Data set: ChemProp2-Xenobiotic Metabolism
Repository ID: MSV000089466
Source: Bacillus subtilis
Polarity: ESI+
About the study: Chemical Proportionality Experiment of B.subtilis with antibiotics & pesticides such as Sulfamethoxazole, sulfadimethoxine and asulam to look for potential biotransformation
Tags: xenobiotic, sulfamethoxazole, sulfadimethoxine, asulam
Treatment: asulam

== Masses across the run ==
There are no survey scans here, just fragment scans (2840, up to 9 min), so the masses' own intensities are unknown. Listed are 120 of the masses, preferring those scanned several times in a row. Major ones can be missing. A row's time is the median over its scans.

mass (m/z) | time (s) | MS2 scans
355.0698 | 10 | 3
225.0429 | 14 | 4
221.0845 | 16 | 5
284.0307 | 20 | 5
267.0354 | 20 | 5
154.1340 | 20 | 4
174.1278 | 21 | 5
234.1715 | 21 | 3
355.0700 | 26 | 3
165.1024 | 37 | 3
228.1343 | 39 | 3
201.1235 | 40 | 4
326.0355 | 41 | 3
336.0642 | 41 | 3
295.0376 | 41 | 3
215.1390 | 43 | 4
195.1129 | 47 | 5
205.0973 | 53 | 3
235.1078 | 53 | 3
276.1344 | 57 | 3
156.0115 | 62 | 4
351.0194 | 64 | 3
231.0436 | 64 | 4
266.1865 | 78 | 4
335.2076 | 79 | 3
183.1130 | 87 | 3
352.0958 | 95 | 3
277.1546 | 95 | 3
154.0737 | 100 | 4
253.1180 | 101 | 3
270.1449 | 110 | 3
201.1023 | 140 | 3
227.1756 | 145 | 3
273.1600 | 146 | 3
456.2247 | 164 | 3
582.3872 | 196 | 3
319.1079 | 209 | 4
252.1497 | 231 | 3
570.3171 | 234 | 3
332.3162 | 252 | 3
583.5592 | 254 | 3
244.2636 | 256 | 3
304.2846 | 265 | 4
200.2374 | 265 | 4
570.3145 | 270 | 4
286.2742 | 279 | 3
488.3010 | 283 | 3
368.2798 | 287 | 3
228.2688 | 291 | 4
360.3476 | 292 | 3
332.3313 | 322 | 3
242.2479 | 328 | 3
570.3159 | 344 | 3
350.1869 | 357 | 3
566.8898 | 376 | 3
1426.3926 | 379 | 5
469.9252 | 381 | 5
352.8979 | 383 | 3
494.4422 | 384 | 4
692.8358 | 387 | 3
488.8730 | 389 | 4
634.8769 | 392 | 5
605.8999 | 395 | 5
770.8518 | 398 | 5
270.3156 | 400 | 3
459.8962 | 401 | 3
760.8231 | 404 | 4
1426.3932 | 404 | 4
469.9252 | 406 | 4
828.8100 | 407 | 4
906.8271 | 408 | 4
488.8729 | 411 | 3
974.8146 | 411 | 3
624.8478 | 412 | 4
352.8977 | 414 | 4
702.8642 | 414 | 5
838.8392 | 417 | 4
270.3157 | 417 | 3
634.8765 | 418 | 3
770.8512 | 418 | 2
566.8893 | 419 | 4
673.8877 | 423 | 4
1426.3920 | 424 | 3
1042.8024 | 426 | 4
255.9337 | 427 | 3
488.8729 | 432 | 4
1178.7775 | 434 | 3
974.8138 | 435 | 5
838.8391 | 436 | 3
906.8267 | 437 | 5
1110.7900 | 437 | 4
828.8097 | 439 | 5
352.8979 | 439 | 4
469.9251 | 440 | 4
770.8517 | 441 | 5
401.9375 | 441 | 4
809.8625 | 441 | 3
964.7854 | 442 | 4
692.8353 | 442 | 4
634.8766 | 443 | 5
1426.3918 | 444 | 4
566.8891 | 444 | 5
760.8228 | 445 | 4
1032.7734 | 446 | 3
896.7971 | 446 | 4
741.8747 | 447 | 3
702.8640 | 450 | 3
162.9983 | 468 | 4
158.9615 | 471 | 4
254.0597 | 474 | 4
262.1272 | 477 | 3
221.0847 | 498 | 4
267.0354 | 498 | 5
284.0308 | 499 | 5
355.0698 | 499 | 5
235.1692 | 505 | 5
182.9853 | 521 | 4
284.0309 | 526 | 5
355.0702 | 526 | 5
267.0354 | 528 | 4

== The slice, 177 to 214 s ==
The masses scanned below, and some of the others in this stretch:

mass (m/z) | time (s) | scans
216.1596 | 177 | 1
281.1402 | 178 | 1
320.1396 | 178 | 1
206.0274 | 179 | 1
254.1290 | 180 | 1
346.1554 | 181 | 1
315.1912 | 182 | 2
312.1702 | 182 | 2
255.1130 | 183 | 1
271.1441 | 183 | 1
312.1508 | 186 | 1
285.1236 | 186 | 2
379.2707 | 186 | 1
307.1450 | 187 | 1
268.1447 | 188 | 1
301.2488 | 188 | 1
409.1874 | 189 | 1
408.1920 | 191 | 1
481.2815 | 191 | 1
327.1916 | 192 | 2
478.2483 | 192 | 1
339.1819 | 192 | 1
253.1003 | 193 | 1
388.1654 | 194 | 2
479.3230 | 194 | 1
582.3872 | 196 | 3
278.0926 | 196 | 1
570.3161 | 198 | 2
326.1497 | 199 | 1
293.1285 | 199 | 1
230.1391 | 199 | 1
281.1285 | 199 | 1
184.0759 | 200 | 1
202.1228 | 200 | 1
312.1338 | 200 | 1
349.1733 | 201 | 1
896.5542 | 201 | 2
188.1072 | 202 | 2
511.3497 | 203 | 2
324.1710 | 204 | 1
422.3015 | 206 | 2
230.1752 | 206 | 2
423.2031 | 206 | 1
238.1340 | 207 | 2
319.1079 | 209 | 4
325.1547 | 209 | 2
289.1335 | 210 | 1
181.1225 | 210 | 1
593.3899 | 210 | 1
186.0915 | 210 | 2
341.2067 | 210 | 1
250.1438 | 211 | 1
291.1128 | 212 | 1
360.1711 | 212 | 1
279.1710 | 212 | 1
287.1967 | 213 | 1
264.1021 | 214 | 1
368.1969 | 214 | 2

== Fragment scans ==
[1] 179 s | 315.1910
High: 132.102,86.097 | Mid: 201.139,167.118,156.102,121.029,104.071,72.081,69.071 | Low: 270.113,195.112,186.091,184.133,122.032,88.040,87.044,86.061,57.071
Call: Likely formula C15H26N2O5 ([M+H]+, ion C15H27N2O5+). A better scan would help confirm this.

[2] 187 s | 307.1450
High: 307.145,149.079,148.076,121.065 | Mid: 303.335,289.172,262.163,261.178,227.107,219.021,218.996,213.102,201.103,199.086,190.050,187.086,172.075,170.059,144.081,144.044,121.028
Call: Fragments with one fitting formula: 144.044 C9H6NO+, 121.065 C8H9O+.

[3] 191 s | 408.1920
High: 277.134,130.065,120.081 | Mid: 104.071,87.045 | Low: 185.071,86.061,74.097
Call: Assigned product ions: 277.134 C18H17N2O+, 130.065 C9H8N+, 120.081 C8H10N+, 104.071 C4H10NO2+. Likely formula C23H25N3O4 ([M+H]+, ion C23H26N3O4+).
Possible structures for C23H25N3O4 [M+H]+ (probability): O=C(O)CCCNC(=O)C(Cc1ccccc1)NC(=O)Cc1c[nH]c2ccccc12 (in silico): 21%; none of these: 79%

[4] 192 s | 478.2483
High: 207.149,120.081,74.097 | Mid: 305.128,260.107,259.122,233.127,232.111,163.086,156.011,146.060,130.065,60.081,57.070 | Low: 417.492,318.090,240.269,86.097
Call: Fragments with one fitting formula: 130.065 C9H8N+, 120.081 C8H10N+, 57.070 C4H9+.

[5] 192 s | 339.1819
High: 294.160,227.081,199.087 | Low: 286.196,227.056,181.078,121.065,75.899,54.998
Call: Fragment formulas: 294.160 C18H20N3O+, 227.081 C13H11N2O2+, 199.087 C12H11N2O+. Likely formula C19H22N4O2 ([M+H]+, ion C19H23N4O2+). Likely class: Harmala alkaloids.
Possible structures for C19H22N4O2 [M+H]+ (probability): Cc1nc(C(=O)NC(CC(C)C)C(N)=O)cc2c1[nH]c1ccccc12 (in silico): 7%; CCC(C)C(NC(=O)c1cc2c([nH]c3ccccc32)c(C)n1)C(N)=O (in silico): 6%; none of these: 87%

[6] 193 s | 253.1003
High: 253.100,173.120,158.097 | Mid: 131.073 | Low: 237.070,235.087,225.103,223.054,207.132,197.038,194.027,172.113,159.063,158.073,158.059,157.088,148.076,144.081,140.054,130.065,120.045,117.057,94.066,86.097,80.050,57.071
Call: Likely formula C12H16N2O2S ([M+H]+, ion C12H17N2O2S+).

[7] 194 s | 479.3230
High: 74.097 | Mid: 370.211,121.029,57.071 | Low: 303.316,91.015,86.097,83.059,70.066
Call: Fragments with one fitting formula: 74.097 C4H12N+. Candidate ion formulas, none certain: C25H43N4O5+, score 0.14.

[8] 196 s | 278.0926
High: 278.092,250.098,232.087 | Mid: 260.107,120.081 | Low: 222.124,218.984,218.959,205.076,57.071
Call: Assigned product ions: 250.098 C15H12N3O+, 232.087 C15H10N3+. The ion is C16H12N3O2+.
Possible structures for C16H11N3O2 [M+H]+ (probability): 2-indolo[3,2-b]quinoxalin-6-ylacetic acid, O=C(O)Cn1c2ccccc2c2nc3ccccc3nc21: 18%; 2,6-dipyridin-2-ylpyridine-4-carboxylic acid, O=C(O)c1cc(-c2ccccn2)nc(-c2ccccn2)c1: 11%; Indirubin-3'-monoxime, O=Nc1c(-c2c(O)[nH]c3ccccc23)[nH]c2ccccc12: 3%; none of these: 68%

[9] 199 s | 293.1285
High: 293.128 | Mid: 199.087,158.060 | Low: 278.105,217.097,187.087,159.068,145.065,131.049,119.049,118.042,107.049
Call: Fragments: 217.097 C12H13N2O2+, 199.087 C12H11N2O+, 158.060 C10H8NO+. The ion is C18H17N2O2+.

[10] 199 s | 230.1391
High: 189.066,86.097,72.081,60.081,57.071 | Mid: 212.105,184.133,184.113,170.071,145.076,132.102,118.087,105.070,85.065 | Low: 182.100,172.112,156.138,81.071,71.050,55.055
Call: Peaks explained: 72.081 C4H10N+, 57.071 C4H9+. Likely formula C11H19NO4 ([M+H]+, ion C11H20NO4+).
Possible structures for C11H19NO4 [M+H]+ (probability): CCC(C)C(=O)C(=O)NC(C(=O)O)C(C)C (in silico): 13%; 3-methyl-2-[(4-methyl-2-oxopentanoyl)amino]butanoic acid, CC(C)CC(=O)C(=O)NC(C(=O)O)C(C)C (in silico): 6%; none of these: 81%

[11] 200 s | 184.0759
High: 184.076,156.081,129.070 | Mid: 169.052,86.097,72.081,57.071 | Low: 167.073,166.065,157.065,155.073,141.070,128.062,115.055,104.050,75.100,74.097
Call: Assigned product ions: 156.081 C11H10N+, 129.070 C10H9+. The ion is C12H10NO+.

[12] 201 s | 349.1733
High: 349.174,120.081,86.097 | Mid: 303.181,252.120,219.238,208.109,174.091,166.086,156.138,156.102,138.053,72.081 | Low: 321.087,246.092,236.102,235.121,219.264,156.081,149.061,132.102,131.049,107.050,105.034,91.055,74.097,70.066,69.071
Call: Likely formula C16H26N2O5 ([M+Na]+, ion C16H26N2NaO5+). Likely class: Carboxylic acids and derivatives. Another ion of the same compound would help confirm this.

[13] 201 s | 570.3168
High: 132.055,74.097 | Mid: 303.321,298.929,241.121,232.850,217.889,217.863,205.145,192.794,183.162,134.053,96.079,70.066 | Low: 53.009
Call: Fragments with one fitting formula: 74.097 C4H12N+, 70.066 C4H8N+. Candidate ion formulas, none certain: C27H50NNaO8P+, score 0.31.

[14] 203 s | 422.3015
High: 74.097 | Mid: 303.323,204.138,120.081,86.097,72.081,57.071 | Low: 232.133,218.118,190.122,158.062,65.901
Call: Assigned ions: 86.097 C5H12N+, 74.097 C4H12N+. Ion C23H40N3O4+; neutral C23H39N3O4, RDBE 6; structure open.

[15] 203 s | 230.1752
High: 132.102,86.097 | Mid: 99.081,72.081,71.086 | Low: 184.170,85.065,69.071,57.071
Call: Fragments: 132.102 C6H14NO2+, 99.081 C6H11O+, 86.097 C5H12N+, 72.081 C4H10N+, 71.086 C5H11+, 57.071 C4H9+. Likely formula C12H23NO3 ([M+H]+, ion C12H24NO3+). Likely class: Carboxylic acids and derivatives.

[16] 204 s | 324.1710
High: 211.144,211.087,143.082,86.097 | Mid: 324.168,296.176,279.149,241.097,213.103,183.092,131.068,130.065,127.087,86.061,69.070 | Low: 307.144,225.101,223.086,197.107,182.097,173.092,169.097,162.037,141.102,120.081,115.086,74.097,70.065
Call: Fragments: 296.176 C18H22N3O+, 211.087 C13H11N2O+, 183.092 C12H11N2+, 143.082 C6H11N2O2+, 130.065 C9H8N+, 86.097 C5H12N+. Tentative composition C19H22N3O2+.

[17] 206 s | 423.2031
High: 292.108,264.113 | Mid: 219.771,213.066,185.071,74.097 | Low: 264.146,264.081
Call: Peaks explained: 292.108 C17H14N3O2+, 264.113 C16H14N3O+. Likely formula C23H26N4O4 ([M+H]+, ion C23H27N4O4+). Likely class: Carboxylic acids and derivatives.

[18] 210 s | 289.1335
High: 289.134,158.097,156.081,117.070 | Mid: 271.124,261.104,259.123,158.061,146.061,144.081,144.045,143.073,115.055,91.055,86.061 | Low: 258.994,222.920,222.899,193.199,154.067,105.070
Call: Fragment formulas: 259.123 C18H15N2+, 158.097 C11H12N+, 156.081 C11H10N+, 117.070 C9H9+. The ion is C19H17N2O+.

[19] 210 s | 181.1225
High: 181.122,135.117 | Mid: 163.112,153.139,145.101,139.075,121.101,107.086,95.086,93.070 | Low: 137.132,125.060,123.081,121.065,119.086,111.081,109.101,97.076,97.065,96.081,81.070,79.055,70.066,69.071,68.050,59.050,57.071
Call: The precursor loses H2O (water) to 163.112, CH2O2 (formic acid (or H2O + CO)) to 135.117. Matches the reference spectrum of Dihydroactinidiolide. Formula C11H16O2, ion [M+H]+, structure CC1(C)CCCC2(C)OC(=O)C=C12.

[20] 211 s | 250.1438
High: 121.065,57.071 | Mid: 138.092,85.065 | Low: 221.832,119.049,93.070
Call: Assigned ions: 121.065 C8H9O+, 57.071 C4H9+. The ion is C14H20NO3+.

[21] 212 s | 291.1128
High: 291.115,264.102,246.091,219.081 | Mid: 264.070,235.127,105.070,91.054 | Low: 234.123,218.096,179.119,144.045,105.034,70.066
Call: Assigned product ions: 264.102 C17H14NO2+, 246.091 C17H12NO+, 219.081 C16H11O+, 105.070 C8H9+. Tentative composition C18H15N2O2+.

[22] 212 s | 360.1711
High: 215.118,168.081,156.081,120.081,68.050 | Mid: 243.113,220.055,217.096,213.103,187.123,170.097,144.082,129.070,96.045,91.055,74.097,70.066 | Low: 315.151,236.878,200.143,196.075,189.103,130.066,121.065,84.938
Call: Assigned ions: 215.118 C13H15N2O+, 120.081 C8H10N+. Likely formula C22H21N3O2 ([M+H]+, ion C22H22N3O2+).

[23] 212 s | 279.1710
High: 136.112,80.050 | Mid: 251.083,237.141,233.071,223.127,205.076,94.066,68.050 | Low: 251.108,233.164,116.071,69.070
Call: Fragments: 136.112 C9H14N+, 94.066 C6H8N+, 80.050 C5H6N+, 68.050 C4H6N+. Likely formula C15H22N2O3 ([M+H]+, ion C15H23N2O3+). Likely class: Carboxylic acids and derivatives.
Possible structures for C15H22N2O3 [M+H]+ (probability): CC(C)CC(C(=O)N1CCCC1C(=O)O)n1cccc1 (in silico): 11%; none of these: 89%

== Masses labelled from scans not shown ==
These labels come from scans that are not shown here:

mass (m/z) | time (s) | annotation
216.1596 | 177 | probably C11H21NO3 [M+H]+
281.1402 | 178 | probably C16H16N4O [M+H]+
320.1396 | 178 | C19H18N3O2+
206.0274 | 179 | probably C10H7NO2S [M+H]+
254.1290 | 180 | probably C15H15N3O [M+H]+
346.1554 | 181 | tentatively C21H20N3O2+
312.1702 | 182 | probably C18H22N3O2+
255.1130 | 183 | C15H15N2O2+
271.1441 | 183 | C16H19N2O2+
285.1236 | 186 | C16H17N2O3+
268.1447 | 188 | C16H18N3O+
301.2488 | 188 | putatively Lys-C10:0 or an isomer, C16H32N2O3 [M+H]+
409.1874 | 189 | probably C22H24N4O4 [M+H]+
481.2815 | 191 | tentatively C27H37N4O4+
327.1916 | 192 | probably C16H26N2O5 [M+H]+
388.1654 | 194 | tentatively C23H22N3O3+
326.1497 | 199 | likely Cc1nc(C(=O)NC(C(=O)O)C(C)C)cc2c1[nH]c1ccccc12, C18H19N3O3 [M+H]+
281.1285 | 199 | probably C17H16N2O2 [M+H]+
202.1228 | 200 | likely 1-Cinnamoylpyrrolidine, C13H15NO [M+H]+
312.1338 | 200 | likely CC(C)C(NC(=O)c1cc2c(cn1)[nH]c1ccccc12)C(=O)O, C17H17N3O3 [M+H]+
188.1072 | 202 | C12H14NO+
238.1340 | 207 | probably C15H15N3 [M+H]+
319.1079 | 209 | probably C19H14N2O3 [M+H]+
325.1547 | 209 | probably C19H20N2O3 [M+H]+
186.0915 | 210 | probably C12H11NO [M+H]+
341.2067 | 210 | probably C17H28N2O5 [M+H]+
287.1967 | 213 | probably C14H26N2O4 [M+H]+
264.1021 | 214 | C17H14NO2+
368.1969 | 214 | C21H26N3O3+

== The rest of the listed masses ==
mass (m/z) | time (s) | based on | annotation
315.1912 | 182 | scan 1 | probably C15H26N2O5 [M+H]+
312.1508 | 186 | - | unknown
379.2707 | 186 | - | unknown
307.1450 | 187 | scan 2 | unknown
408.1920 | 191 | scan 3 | probably C23H25N3O4 [M+H]+
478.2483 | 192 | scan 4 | unknown
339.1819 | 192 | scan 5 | probably C19H22N4O2 [M+H]+
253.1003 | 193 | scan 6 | probably C12H16N2O2S [M+H]+
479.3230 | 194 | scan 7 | unknown
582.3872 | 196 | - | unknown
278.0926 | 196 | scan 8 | C16H12N3O2+
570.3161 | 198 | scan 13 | unknown
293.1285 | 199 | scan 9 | C18H17N2O2+
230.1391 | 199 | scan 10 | probably C11H19NO4 [M+H]+
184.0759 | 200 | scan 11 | C12H10NO+
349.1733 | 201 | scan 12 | probably C16H26N2O5 [M+Na]+
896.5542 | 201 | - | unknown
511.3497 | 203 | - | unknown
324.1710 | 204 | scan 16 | tentatively C19H22N3O2+
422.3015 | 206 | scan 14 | C23H40N3O4+
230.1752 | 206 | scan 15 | probably C12H23NO3 [M+H]+
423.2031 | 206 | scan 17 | probably C23H26N4O4 [M+H]+
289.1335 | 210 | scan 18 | C19H17N2O+
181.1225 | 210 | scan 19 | putatively Dihydroactinidiolide, C11H16O2 [M+H]+
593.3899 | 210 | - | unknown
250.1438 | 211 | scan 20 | C14H20NO3+
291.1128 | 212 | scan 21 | tentatively C18H15N2O2+
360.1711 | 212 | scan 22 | probably C22H21N3O2 [M+H]+
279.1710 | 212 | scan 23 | probably C15H22N2O3 [M+H]+